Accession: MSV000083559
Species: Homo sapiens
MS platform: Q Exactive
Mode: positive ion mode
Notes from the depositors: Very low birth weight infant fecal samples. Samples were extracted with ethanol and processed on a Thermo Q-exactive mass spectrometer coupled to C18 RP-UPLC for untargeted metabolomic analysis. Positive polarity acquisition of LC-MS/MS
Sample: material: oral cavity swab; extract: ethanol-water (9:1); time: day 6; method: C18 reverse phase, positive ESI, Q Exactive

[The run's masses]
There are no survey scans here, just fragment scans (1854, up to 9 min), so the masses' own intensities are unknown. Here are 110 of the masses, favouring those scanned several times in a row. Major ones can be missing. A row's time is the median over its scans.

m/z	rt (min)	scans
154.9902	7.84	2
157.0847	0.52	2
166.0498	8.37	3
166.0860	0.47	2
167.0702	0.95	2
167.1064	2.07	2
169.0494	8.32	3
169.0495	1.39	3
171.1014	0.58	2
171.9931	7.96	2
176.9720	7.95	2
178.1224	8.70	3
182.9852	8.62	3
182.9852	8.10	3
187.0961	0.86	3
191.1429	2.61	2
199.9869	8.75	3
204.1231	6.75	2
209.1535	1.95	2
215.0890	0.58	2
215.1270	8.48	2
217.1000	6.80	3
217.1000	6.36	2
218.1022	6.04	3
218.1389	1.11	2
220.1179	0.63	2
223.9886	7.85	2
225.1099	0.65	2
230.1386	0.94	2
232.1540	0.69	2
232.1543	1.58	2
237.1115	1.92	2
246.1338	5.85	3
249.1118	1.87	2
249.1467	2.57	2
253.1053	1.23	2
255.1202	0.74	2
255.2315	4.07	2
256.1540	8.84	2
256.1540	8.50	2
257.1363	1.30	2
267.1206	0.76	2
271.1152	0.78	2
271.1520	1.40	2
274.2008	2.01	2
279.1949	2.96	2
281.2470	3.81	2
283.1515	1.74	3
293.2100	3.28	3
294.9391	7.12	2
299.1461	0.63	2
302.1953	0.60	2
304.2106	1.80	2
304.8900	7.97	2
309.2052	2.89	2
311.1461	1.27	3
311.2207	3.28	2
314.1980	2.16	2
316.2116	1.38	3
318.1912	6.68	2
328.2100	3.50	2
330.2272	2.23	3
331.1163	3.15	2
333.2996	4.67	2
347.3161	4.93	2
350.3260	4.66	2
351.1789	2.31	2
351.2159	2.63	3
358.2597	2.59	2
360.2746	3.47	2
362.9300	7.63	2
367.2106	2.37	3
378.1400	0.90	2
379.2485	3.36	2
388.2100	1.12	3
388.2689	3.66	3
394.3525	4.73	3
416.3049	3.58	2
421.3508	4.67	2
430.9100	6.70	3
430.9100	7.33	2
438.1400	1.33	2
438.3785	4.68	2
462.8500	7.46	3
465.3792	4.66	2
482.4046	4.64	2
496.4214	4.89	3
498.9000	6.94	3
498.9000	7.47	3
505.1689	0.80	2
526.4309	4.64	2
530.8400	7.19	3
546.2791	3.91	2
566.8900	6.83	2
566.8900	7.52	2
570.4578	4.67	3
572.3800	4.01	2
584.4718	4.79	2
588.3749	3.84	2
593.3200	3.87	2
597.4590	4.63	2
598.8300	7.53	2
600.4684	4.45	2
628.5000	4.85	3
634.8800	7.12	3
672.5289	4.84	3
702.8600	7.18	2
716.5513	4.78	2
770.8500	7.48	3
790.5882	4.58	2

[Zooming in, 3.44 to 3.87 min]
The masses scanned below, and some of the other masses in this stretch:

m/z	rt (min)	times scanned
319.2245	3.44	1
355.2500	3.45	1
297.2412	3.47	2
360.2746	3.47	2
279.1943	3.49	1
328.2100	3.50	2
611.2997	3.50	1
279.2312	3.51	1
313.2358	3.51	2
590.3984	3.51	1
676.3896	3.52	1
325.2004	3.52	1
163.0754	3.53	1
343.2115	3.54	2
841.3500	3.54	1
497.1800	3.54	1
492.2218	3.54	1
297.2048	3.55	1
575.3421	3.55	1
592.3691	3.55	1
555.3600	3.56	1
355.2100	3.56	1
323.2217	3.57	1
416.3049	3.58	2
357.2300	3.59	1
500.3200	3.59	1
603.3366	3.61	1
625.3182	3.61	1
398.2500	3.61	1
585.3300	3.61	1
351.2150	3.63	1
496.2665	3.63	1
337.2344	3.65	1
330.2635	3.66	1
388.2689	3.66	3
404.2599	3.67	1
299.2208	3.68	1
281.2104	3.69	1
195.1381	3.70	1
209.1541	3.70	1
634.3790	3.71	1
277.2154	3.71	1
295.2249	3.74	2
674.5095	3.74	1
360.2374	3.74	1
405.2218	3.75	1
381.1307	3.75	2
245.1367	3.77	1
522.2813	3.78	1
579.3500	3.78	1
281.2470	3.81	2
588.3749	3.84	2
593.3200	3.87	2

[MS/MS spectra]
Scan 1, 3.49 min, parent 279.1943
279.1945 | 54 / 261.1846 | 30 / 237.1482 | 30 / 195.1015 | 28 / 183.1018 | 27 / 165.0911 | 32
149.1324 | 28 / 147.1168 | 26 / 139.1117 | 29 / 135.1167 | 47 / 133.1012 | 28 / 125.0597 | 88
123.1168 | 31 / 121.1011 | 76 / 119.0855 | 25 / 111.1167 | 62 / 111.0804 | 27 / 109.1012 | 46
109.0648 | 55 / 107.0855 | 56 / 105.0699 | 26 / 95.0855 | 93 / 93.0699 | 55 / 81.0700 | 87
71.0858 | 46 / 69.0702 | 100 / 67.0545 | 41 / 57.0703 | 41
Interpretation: Level 3: related to FA 18:4, with +O -CH2 (+1.9793 Da). Likely C17H26O3, observed as [M+H]+. The formula is firmer than the structure.
Fragment ions: 57.0703 C4H9+; 67.0545 C5H7+; 69.0702 C5H9+; 71.0858 C5H11+; 81.0700 C6H9+; 93.0699 C7H9+; 95.0855 C7H11+; 105.0699 C8H9+; 107.0855 C8H11+; 109.0648 C7H9O+; 109.1012 C8H13+; 111.0804 C7H11O+; 119.0855 C9H11+; 123.1168 C9H15+; 125.0597 C7H9O2+; 133.1012 C10H13+; 135.1167 C10H15+; 147.1168 C11H15+; 149.1324 C11H17+; 165.0911 C10H13O2+; 237.1482 C14H21O3+; 261.1846 C17H25O2+; 279.1945 precursor

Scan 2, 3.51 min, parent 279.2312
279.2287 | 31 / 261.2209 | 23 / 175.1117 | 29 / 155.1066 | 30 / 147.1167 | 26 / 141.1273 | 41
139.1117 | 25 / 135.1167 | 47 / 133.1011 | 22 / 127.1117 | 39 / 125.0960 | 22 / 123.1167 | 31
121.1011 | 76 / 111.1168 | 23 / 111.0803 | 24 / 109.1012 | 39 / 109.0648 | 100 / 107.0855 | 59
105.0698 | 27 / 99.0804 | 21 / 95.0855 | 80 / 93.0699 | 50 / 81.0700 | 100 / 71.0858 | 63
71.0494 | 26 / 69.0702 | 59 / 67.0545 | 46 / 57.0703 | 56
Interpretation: The ion is C18H31O2+. Class: Fatty Acyls.
Fragment ions: 57.0703 C4H9+; 67.0545 C5H7+; 69.0702 C5H9+; 71.0494 C4H7O+; 71.0858 C5H11+; 81.0700 C6H9+; 93.0699 C7H9+; 95.0855 C7H11+; 99.0804 C6H11O+; 105.0698 C8H9+; 107.0855 C8H11+; 109.0648 C7H9O+; 109.1012 C8H13+; 111.0803 C7H11O+; 111.1168 C8H15+; 123.1167 C9H15+; 127.1117 C8H15O+; 133.1011 C10H13+; 135.1167 C10H15+; 139.1117 C9H15O+; 141.1273 C9H17O+; 147.1167 C11H15+; 155.1066 C9H15O2+; 261.2209 C18H29O+; 279.2287 precursor

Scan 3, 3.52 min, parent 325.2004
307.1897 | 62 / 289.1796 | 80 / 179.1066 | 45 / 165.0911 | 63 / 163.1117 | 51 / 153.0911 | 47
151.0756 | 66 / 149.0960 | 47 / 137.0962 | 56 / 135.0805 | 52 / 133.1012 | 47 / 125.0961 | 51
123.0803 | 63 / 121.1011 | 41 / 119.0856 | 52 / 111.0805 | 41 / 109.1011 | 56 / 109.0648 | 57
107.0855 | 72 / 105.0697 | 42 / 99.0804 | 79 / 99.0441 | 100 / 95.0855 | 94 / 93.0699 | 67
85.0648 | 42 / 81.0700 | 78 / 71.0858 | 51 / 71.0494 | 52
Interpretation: The ion is C18H29O5+.
Fragment ions: 71.0494 C4H7O+; 71.0858 C5H11+; 81.0700 C6H9+; 85.0648 C5H9O+; 93.0699 C7H9+; 95.0855 C7H11+; 99.0441 C5H7O2+; 99.0804 C6H11O+; 105.0697 C8H9+; 107.0855 C8H11+; 109.0648 C7H9O+; 109.1011 C8H13+; 111.0805 C7H11O+; 119.0856 C9H11+; 133.1012 C10H13+; 135.0805 C9H11O+; 137.0962 C9H13O+; 149.0960 C10H13O+; 151.0756 C9H11O2+; 153.0911 C9H13O2+; 163.1117 C11H15O+; 165.0911 C10H13O2+; 179.1066 C11H15O2+; 289.1796 C18H25O3+; 307.1897 C18H27O4+

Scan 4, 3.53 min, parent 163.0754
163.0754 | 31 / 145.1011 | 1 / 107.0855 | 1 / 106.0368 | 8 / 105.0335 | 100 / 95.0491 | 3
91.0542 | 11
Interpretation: The ion is C10H11O2+.
Structure candidates, most likely first: Allyl benzoate, C=CCOC(=O)c1ccccc1 as [M+H]+: 0.38; Benzoylacetone, CC(=O)CC(=O)c1ccccc1 as [M+H]+: 0.11; 3-hydroxypropyl benzoate, O=C(OCCCO)c1ccccc1 as [M+H-H2O]+: 0.06; none of these: 0.45
Fragment ions: 91.0542 C7H7+; 105.0335 C7H5O+; 163.0754 precursor

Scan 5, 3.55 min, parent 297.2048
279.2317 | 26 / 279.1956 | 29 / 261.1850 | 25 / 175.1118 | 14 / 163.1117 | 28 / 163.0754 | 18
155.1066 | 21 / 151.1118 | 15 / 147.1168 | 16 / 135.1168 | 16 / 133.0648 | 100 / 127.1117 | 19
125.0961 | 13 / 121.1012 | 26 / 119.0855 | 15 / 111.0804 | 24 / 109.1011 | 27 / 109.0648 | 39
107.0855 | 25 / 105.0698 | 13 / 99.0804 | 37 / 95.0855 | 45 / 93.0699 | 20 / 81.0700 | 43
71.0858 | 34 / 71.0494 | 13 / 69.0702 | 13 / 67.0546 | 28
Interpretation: Level 3: related to FA 18:3;O, with +O -CH2 (+1.9793 Da). That gives C17H28O4 ([M+H]+). The link is tentative.
Fragment ions: 67.0546 C5H7+; 69.0702 C5H9+; 71.0494 C4H7O+; 71.0858 C5H11+; 81.0700 C6H9+; 93.0699 C7H9+; 95.0855 C7H11+; 99.0804 C6H11O+; 105.0698 C8H9+; 107.0855 C8H11+; 109.0648 C7H9O+; 109.1011 C8H13+; 111.0804 C7H11O+; 119.0855 C9H11+; 133.0648 C9H9O+; 135.1168 C10H15+; 147.1168 C11H15+; 151.1118 C10H15O+; 155.1066 C9H15O2+; 163.1117 C11H15O+; 279.1956 C17H27O3+

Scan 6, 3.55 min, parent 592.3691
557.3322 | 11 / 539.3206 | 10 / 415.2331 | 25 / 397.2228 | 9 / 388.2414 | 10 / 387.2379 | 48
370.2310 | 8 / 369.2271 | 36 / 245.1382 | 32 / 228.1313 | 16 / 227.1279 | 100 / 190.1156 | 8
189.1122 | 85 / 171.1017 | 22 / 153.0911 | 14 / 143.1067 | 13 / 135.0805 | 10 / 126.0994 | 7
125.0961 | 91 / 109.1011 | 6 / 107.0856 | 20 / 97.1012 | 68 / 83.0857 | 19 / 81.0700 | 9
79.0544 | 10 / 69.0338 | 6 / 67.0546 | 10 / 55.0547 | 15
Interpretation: Likely formula C29H50O11 ([M+NH4]+, ion C29H54NO11+).
Fragment ions: 55.0547 C4H7+; 67.0546 C5H7+; 69.0338 C4H5O+; 79.0544 C6H7+; 81.0700 C6H9+; 83.0857 C6H11+; 97.1012 C7H13+; 107.0856 C8H11+; 109.1011 C8H13+; 135.0805 C9H11O+; 143.1067 C8H15O2+; 153.0911 C9H13O2+; 171.1017 C9H15O3+; 189.1122 C9H17O4+; 227.1279 C12H19O4+; 245.1382 C12H21O5+; 369.2271 C20H33O6+; 387.2379 C20H35O7+; 415.2331 C21H35O8+; 539.3206 C29H47O9+; 557.3322 C29H49O10+

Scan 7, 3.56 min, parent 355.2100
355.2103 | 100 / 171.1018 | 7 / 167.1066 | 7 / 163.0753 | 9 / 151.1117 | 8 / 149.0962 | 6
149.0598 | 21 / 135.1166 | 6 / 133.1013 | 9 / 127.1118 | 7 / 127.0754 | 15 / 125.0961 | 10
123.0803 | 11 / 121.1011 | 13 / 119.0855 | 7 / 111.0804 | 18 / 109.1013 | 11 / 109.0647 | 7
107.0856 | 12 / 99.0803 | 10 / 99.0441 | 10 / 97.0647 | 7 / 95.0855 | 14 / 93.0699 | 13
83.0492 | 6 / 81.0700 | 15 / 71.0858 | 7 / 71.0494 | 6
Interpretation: Ion formula probably C19H31O6+. Another ion of the same compound would help confirm this.
Fragment ions: 71.0494 C4H7O+; 71.0858 C5H11+; 81.0700 C6H9+; 83.0492 C5H7O+; 93.0699 C7H9+; 95.0855 C7H11+; 97.0647 C6H9O+; 99.0441 C5H7O2+; 99.0803 C6H11O+; 107.0856 C8H11+; 109.0647 C7H9O+; 109.1013 C8H13+; 111.0804 C7H11O+; 119.0855 C9H11+; 127.0754 C7H11O2+; 127.1118 C8H15O+; 133.1013 C10H13+; 135.1166 C10H15+; 149.0598 C9H9O2+; 149.0962 C10H13O+; 151.1117 C10H15O+; 163.0753 C10H11O2+; 167.1066 C10H15O2+; 171.1018 C9H15O3+; 355.2103 precursor

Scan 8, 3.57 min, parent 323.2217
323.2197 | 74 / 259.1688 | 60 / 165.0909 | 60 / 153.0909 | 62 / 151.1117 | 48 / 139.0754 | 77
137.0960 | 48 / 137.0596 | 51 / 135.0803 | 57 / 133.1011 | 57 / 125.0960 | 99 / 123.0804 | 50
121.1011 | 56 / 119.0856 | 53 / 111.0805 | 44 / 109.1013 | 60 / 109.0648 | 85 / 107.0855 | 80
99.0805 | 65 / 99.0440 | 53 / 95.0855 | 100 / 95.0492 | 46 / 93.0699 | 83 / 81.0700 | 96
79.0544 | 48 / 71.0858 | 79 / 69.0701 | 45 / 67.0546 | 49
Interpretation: Likely formula C19H30O4 ([M+H]+, ion C19H31O4+).
Fragment ions: 67.0546 C5H7+; 69.0701 C5H9+; 71.0858 C5H11+; 79.0544 C6H7+; 81.0700 C6H9+; 93.0699 C7H9+; 95.0492 C6H7O+; 95.0855 C7H11+; 99.0440 C5H7O2+; 99.0805 C6H11O+; 107.0855 C8H11+; 109.0648 C7H9O+; 109.1013 C8H13+; 111.0805 C7H11O+; 119.0856 C9H11+; 133.1011 C10H13+; 135.0803 C9H11O+; 137.0596 C8H9O2+; 137.0960 C9H13O+; 139.0754 C8H11O2+; 151.1117 C10H15O+; 153.0909 C9H13O2+; 165.0909 C10H13O2+; 259.1688 C17H23O2+; 323.2197 precursor

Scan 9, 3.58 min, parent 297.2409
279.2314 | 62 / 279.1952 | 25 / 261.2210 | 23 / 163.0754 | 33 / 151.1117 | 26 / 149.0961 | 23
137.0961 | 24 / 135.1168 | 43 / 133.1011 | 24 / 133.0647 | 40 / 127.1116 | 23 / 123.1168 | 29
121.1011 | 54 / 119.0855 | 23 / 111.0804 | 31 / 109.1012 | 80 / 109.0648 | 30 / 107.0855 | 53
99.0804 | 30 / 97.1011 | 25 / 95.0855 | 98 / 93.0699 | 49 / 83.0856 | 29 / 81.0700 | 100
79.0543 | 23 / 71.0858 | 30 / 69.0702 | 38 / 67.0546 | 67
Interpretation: The ion is C18H33O3+.
Fragment ions: 67.0546 C5H7+; 69.0702 C5H9+; 71.0858 C5H11+; 79.0543 C6H7+; 81.0700 C6H9+; 83.0856 C6H11+; 93.0699 C7H9+; 95.0855 C7H11+; 97.1011 C7H13+; 99.0804 C6H11O+; 107.0855 C8H11+; 109.0648 C7H9O+; 109.1012 C8H13+; 111.0804 C7H11O+; 119.0855 C9H11+; 123.1168 C9H15+; 127.1116 C8H15O+; 133.0647 C9H9O+; 133.1011 C10H13+; 135.1168 C10H15+; 137.0961 C9H13O+; 149.0961 C10H13O+; 151.1117 C10H15O+; 261.2210 C18H29O+; 279.2314 C18H31O2+

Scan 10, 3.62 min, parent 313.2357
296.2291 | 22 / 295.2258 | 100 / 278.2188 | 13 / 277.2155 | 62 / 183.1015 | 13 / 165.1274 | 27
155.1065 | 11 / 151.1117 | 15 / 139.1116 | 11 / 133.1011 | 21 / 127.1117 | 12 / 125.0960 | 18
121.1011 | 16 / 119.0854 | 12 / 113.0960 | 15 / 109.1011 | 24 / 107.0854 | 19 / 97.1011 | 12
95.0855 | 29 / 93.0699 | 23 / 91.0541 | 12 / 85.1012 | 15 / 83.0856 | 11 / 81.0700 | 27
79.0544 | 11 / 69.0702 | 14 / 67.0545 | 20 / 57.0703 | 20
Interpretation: Likely formula C18H32O4 ([M+H]+, ion C18H33O4+).
Fragment ions: 57.0703 C4H9+; 67.0545 C5H7+; 69.0702 C5H9+; 79.0544 C6H7+; 81.0700 C6H9+; 83.0856 C6H11+; 85.1012 C6H13+; 91.0541 C7H7+; 93.0699 C7H9+; 95.0855 C7H11+; 97.1011 C7H13+; 107.0854 C8H11+; 109.1011 C8H13+; 113.0960 C7H13O+; 119.0854 C9H11+; 127.1117 C8H15O+; 133.1011 C10H13+; 139.1116 C9H15O+; 151.1117 C10H15O+; 155.1065 C9H15O2+; 165.1274 C11H17O+; 183.1015 C10H15O3+; 277.2155 C18H29O2+; 295.2258 C18H31O3+

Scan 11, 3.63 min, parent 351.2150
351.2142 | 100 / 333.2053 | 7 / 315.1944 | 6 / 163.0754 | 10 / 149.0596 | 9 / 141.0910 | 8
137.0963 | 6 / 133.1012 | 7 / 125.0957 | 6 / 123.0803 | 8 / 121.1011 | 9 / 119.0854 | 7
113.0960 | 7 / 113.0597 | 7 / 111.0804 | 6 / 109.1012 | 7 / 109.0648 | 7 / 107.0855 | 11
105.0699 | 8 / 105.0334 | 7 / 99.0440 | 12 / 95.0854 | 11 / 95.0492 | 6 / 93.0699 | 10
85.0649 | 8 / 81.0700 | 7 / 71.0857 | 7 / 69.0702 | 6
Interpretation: The ion is C20H31O5+.
Fragment ions: 69.0702 C5H9+; 71.0857 C5H11+; 81.0700 C6H9+; 85.0649 C5H9O+; 93.0699 C7H9+; 95.0492 C6H7O+; 95.0854 C7H11+; 99.0440 C5H7O2+; 105.0334 C7H5O+; 105.0699 C8H9+; 107.0855 C8H11+; 109.0648 C7H9O+; 109.1012 C8H13+; 111.0804 C7H11O+; 113.0597 C6H9O2+; 113.0960 C7H13O+; 119.0854 C9H11+; 133.1012 C10H13+; 137.0963 C9H13O+; 141.0910 C8H13O2+; 149.0596 C9H9O2+; 163.0754 C10H11O2+; 315.1944 C20H27O3+; 333.2053 C20H29O4+; 351.2142 precursor

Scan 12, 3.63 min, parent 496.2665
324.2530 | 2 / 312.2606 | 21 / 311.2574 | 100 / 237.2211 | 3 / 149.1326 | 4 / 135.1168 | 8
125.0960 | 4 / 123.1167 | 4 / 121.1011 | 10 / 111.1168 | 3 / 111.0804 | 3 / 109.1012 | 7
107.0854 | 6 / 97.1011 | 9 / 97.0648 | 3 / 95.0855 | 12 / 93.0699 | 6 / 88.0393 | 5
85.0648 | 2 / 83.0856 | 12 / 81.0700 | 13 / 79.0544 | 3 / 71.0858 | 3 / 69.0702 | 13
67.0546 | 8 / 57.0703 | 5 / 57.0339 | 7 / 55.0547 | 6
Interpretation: The ion is C22H43NO9P+.
Fragment ions: 55.0547 C4H7+; 57.0339 C3H5O+; 57.0703 C4H9+; 67.0546 C5H7+; 69.0702 C5H9+; 81.0700 C6H9+; 83.0856 C6H11+; 88.0393 C3H6NO2+; 93.0699 C7H9+; 95.0855 C7H11+; 97.1011 C7H13+; 107.0854 C8H11+; 109.1012 C8H13+; 135.1168 C10H15+; 311.2574 C19H35O3+

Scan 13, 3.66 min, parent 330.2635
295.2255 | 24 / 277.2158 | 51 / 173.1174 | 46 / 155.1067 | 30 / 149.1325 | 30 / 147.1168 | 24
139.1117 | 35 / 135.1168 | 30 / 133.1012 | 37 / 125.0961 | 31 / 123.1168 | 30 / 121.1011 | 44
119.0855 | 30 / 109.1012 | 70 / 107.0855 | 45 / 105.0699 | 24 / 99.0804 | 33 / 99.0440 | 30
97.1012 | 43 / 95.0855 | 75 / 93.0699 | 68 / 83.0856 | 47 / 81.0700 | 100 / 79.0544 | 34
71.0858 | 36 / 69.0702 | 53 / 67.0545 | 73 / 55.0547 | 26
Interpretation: Likely formula C18H32O4 ([M+NH4]+, ion C18H36NO4+).
Fragment ions: 55.0547 C4H7+; 67.0545 C5H7+; 69.0702 C5H9+; 71.0858 C5H11+; 79.0544 C6H7+; 81.0700 C6H9+; 83.0856 C6H11+; 93.0699 C7H9+; 95.0855 C7H11+; 97.1012 C7H13+; 99.0440 C5H7O2+; 99.0804 C6H11O+; 105.0699 C8H9+; 107.0855 C8H11+; 109.1012 C8H13+; 119.0855 C9H11+; 123.1168 C9H15+; 133.1012 C10H13+; 135.1168 C10H15+; 139.1117 C9H15O+; 147.1168 C11H15+; 149.1325 C11H17+; 155.1067 C9H15O2+; 173.1174 C9H17O3+; 277.2158 C18H29O2+; 295.2255 C18H31O3+

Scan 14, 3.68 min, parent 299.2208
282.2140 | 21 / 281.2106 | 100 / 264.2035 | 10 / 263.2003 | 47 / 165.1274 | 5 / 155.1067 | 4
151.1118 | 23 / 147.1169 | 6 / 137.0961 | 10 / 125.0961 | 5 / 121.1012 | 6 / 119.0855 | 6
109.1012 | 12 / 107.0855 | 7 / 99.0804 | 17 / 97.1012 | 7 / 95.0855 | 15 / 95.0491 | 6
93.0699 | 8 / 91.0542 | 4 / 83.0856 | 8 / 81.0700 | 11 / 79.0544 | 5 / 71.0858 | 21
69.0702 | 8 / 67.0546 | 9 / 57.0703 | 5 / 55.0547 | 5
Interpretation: Level 3: related to FA 18:2;O, with +O -CH2 (+1.9793 Da). So [M+H]+ of C17H30O4. Treat the relationship as a lead only.
Fragment ions: 55.0547 C4H7+; 57.0703 C4H9+; 67.0546 C5H7+; 69.0702 C5H9+; 71.0858 C5H11+; 79.0544 C6H7+; 81.0700 C6H9+; 83.0856 C6H11+; 91.0542 C7H7+; 93.0699 C7H9+; 95.0491 C6H7O+; 95.0855 C7H11+; 97.1012 C7H13+; 99.0804 C6H11O+; 107.0855 C8H11+; 109.1012 C8H13+; 119.0855 C9H11+; 137.0961 C9H13O+; 147.1169 C11H15+; 151.1118 C10H15O+; 155.1067 C9H15O2+; 165.1274 C11H17O+; 263.2003 C17H27O2+; 281.2106 C17H29O3+

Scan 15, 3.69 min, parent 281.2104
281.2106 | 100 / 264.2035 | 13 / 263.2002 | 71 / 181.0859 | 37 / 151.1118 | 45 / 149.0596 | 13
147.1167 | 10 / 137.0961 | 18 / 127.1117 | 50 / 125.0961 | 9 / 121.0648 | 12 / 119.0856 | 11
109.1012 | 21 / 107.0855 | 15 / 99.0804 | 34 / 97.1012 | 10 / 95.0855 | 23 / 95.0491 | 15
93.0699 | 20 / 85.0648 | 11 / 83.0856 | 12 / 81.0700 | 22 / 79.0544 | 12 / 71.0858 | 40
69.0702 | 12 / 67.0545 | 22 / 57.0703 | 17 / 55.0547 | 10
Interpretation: Elutes with scan 14, and together they fit one molecule, C17H30O4, as [M+H]+ there and [M+H-H2O]+ here. So this ion is probably C17H29O3+.
Fragment ions: 55.0547 C4H7+; 57.0703 C4H9+; 67.0545 C5H7+; 69.0702 C5H9+; 71.0858 C5H11+; 79.0544 C6H7+; 81.0700 C6H9+; 83.0856 C6H11+; 85.0648 C5H9O+; 93.0699 C7H9+; 95.0491 C6H7O+; 95.0855 C7H11+; 97.1012 C7H13+; 99.0804 C6H11O+; 107.0855 C8H11+; 109.1012 C8H13+; 119.0856 C9H11+; 137.0961 C9H13O+; 147.1167 C11H15+; 151.1118 C10H15O+; 263.2002 C17H27O2+; 281.2106 precursor

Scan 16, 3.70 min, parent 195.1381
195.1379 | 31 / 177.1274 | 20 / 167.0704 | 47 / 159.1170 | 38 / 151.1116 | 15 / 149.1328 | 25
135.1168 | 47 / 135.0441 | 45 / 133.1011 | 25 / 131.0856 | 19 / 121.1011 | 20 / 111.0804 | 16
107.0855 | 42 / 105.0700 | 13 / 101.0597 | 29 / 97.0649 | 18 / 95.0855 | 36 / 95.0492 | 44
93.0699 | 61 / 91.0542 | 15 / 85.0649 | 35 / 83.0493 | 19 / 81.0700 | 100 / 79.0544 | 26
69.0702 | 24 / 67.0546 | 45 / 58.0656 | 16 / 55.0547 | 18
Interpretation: The ion is C12H19O2+.
Fragment ions: 55.0547 C4H7+; 67.0546 C5H7+; 69.0702 C5H9+; 79.0544 C6H7+; 81.0700 C6H9+; 83.0493 C5H7O+; 85.0649 C5H9O+; 91.0542 C7H7+; 93.0699 C7H9+; 95.0492 C6H7O+; 95.0855 C7H11+; 97.0649 C6H9O+; 101.0597 C5H9O2+; 105.0700 C8H9+; 107.0855 C8H11+; 111.0804 C7H11O+; 131.0856 C10H11+; 133.1011 C10H13+; 135.1168 C10H15+; 149.1328 C11H17+; 151.1116 C10H15O+; 159.1170 C12H15+; 177.1274 C12H17O+; 195.1379 precursor

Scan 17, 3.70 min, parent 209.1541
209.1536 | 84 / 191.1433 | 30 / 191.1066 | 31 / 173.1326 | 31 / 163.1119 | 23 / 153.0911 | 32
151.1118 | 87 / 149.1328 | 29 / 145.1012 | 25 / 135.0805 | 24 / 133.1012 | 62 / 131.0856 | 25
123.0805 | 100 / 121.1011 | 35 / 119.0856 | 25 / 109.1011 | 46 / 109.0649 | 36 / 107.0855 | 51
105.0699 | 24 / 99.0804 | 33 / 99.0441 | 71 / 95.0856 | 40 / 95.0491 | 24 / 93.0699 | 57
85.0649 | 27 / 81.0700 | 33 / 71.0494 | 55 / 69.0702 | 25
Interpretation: The ion is C13H21O2+.
Fragment ions: 69.0702 C5H9+; 71.0494 C4H7O+; 81.0700 C6H9+; 85.0649 C5H9O+; 93.0699 C7H9+; 95.0491 C6H7O+; 95.0856 C7H11+; 99.0441 C5H7O2+; 99.0804 C6H11O+; 105.0699 C8H9+; 107.0855 C8H11+; 109.0649 C7H9O+; 109.1011 C8H13+; 119.0856 C9H11+; 131.0856 C10H11+; 133.1012 C10H13+; 135.0805 C9H11O+; 145.1012 C11H13+; 149.1328 C11H17+; 151.1118 C10H15O+; 153.0911 C9H13O2+; 163.1119 C11H15O+; 173.1326 C13H17+; 191.1433 C13H19O+; 209.1536 precursor

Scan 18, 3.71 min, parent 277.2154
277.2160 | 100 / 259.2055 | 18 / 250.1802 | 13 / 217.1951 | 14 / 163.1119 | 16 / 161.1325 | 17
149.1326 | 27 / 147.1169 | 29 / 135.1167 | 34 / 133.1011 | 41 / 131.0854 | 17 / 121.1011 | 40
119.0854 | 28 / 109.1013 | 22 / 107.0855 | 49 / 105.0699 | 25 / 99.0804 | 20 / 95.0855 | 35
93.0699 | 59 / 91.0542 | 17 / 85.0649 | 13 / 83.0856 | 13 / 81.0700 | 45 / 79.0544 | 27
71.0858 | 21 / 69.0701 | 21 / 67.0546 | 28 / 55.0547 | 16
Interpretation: Comes out with scan 13, and the two masses fit one molecule, C18H32O4, as [M+NH4]+ there and [M+H-2H2O]+ here. The ion is then C18H29O2+.
Fragment ions: 55.0547 C4H7+; 67.0546 C5H7+; 69.0701 C5H9+; 71.0858 C5H11+; 79.0544 C6H7+; 81.0700 C6H9+; 83.0856 C6H11+; 85.0649 C5H9O+; 91.0542 C7H7+; 93.0699 C7H9+; 95.0855 C7H11+; 99.0804 C6H11O+; 105.0699 C8H9+; 107.0855 C8H11+; 109.1013 C8H13+; 119.0854 C9H11+; 131.0854 C10H11+; 133.1011 C10H13+; 135.1167 C10H15+; 147.1169 C11H15+; 149.1326 C11H17+; 161.1325 C12H17+; 163.1119 C11H15O+; 217.1951 C16H25+; 259.2055 C18H27O+; 277.2160 precursor

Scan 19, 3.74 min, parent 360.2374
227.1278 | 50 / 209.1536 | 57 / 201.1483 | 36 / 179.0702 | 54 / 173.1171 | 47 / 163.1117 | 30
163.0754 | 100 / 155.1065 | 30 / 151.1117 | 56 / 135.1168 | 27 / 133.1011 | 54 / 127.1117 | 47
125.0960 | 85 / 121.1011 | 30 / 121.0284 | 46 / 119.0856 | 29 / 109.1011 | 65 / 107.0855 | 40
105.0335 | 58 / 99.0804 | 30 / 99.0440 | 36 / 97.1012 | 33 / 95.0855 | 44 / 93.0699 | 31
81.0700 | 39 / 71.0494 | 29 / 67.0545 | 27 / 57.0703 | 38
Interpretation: The ion is C18H34NO6+.
Fragment ions: 57.0703 C4H9+; 67.0545 C5H7+; 71.0494 C4H7O+; 81.0700 C6H9+; 93.0699 C7H9+; 95.0855 C7H11+; 97.1012 C7H13+; 99.0440 C5H7O2+; 99.0804 C6H11O+; 105.0335 C7H5O+; 107.0855 C8H11+; 109.1011 C8H13+; 119.0856 C9H11+; 121.0284 C7H5O2+; 127.1117 C8H15O+; 133.1011 C10H13+; 135.1168 C10H15+; 151.1117 C10H15O+; 155.1065 C9H15O2+; 163.0754 C10H11O2+; 163.1117 C11H15O+; 173.1171 C9H17O3+; 179.0702 C10H11O3+; 201.1483 C11H21O3+; 209.1536 C13H21O2+; 227.1278 C12H19O4+

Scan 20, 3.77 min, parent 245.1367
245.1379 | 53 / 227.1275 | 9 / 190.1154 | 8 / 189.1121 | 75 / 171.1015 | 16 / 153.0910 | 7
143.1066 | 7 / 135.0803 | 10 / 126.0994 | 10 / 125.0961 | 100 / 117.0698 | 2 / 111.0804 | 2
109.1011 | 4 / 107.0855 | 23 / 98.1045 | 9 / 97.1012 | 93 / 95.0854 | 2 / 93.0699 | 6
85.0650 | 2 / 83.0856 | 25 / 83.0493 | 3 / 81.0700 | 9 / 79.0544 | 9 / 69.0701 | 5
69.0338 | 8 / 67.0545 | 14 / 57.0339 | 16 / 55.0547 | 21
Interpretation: The ion is C12H21O5+.
Fragment ions: 55.0547 C4H7+; 57.0339 C3H5O+; 67.0545 C5H7+; 69.0338 C4H5O+; 69.0701 C5H9+; 79.0544 C6H7+; 81.0700 C6H9+; 83.0856 C6H11+; 93.0699 C7H9+; 97.1012 C7H13+; 107.0855 C8H11+; 109.1011 C8H13+; 135.0803 C9H11O+; 143.1066 C8H15O2+; 153.0910 C9H13O2+; 171.1015 C9H15O3+; 189.1121 C9H17O4+; 227.1275 C12H19O4+; 245.1379 precursor

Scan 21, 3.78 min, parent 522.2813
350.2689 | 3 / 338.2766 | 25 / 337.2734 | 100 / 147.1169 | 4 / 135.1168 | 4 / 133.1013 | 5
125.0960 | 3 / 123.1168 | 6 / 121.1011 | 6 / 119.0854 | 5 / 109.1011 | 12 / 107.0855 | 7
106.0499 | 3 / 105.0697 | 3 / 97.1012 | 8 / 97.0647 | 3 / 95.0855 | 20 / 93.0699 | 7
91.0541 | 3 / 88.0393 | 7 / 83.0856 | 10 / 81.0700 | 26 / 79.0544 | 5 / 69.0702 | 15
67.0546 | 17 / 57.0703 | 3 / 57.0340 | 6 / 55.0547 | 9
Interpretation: The ion is C24H45NO9P+. Class: Glycerophospholipids.
Fragment ions: 55.0547 C4H7+; 57.0340 C3H5O+; 67.0546 C5H7+; 69.0702 C5H9+; 79.0544 C6H7+; 81.0700 C6H9+; 83.0856 C6H11+; 88.0393 C3H6NO2+; 93.0699 C7H9+; 95.0855 C7H11+; 97.1012 C7H13+; 107.0855 C8H11+; 109.1011 C8H13+; 119.0854 C9H11+; 123.1168 C9H15+; 133.1013 C10H13+; 337.2734 C21H37O3+

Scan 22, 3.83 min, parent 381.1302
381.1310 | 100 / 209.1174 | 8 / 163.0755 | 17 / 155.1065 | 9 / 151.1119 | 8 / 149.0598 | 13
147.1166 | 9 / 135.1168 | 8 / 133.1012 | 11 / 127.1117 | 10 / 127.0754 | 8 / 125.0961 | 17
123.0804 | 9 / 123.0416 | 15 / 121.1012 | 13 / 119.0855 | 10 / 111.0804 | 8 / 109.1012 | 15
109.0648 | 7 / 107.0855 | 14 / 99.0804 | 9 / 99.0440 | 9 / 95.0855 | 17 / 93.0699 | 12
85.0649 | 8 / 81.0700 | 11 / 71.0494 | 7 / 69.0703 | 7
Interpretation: Likely formula C20H22O6 ([M+Na]+, ion C20H22NaO6+).
Fragment ions: 69.0703 C5H9+; 71.0494 C4H7O+; 81.0700 C6H9+; 85.0649 C5H9O+; 93.0699 C7H9+; 95.0855 C7H11+; 99.0440 C5H7O2+; 99.0804 C6H11O+; 107.0855 C8H11+; 109.0648 C7H9O+; 109.1012 C8H13+; 111.0804 C7H11O+; 119.0855 C9H11+; 123.0416 C5H8NaO2+; 127.0754 C7H11O2+; 127.1117 C8H15O+; 133.1012 C10H13+; 135.1168 C10H15+; 147.1166 C11H15+; 149.0598 C9H9O2+; 151.1119 C10H15O+; 155.1065 C9H15O2+; 163.0755 C10H11O2+; 209.1174 C12H17O3+; 381.1310 precursor

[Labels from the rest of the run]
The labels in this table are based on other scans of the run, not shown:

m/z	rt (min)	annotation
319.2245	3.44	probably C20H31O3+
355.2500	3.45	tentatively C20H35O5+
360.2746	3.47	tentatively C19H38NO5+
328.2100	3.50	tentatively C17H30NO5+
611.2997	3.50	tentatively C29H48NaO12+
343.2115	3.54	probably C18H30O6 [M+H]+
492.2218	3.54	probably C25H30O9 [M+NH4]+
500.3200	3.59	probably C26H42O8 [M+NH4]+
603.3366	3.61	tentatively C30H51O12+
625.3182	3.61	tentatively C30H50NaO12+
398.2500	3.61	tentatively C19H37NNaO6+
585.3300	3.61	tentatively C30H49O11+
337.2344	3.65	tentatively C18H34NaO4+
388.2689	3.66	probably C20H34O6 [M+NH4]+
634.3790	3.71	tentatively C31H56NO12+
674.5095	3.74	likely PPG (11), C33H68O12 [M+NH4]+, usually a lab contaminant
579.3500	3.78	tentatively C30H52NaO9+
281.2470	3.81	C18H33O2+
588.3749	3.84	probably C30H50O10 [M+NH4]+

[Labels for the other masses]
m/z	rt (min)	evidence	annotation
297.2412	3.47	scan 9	C18H33O3+
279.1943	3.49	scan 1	probably C17H26O3 [M+H]+
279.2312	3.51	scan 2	C18H31O2+
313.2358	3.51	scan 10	probably C18H32O4 [M+H]+
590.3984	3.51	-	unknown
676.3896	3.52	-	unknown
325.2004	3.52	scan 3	C18H29O5+
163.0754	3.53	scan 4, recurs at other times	C10H11O2+ (perhaps background, or a peak's tail)
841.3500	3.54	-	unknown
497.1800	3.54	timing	probably [M+Na]+ of the molecule that gives 492.2218 (C25H30O9)
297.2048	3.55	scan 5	probably C17H28O4 [M+H]+
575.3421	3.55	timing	probably [M+H]+ of the molecule that gives 592.3691 (C29H50O11)
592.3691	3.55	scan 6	probably C29H50O11 [M+NH4]+
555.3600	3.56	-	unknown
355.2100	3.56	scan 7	tentatively C19H31O6+
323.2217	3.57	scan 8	probably C19H30O4 [M+H]+
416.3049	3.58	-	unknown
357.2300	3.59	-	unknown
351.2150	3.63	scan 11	C20H31O5+
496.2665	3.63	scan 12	C22H43NO9P+
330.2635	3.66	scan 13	probably C18H32O4 [M+NH4]+
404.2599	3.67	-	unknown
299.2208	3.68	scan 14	probably C17H30O4 [M+H]+
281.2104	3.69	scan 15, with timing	probably [M+H-H2O]+ of the molecule that gives 299.2208 (C17H30O4)
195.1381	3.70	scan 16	C12H19O2+
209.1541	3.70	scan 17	C13H21O2+
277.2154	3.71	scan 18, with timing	probably [M+H-2H2O]+ of the molecule that gives 330.2635 (C18H32O4)
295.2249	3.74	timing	probably [M+H-H2O]+ of the molecule that gives 330.2635 (C18H32O4)
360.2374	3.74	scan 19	C18H34NO6+
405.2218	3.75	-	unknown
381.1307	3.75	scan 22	probably C20H22O6 [M+Na]+
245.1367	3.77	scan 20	C12H21O5+
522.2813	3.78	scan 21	C24H45NO9P+
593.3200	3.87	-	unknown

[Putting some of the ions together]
- At 3.54 min, 2 masses probably come from one molecule, C25H30O9: 492.2218 [M+NH4]+ and 497.1800 [M+Na]+.
- At 3.55 min, 2 masses probably come from one molecule, C29H50O11: 592.3691 [M+NH4]+ and 575.3421 [M+H]+.
- At 3.66 min, 3 masses probably come from one molecule, C18H32O4: 330.2635 [M+NH4]+, 295.2249 [M+H-H2O]+ and 277.2154 [M+H-2H2O]+.
- At 3.68 min, 2 masses probably come from one molecule, C17H30O4: 299.2208 [M+H]+ and 281.2104 [M+H-H2O]+.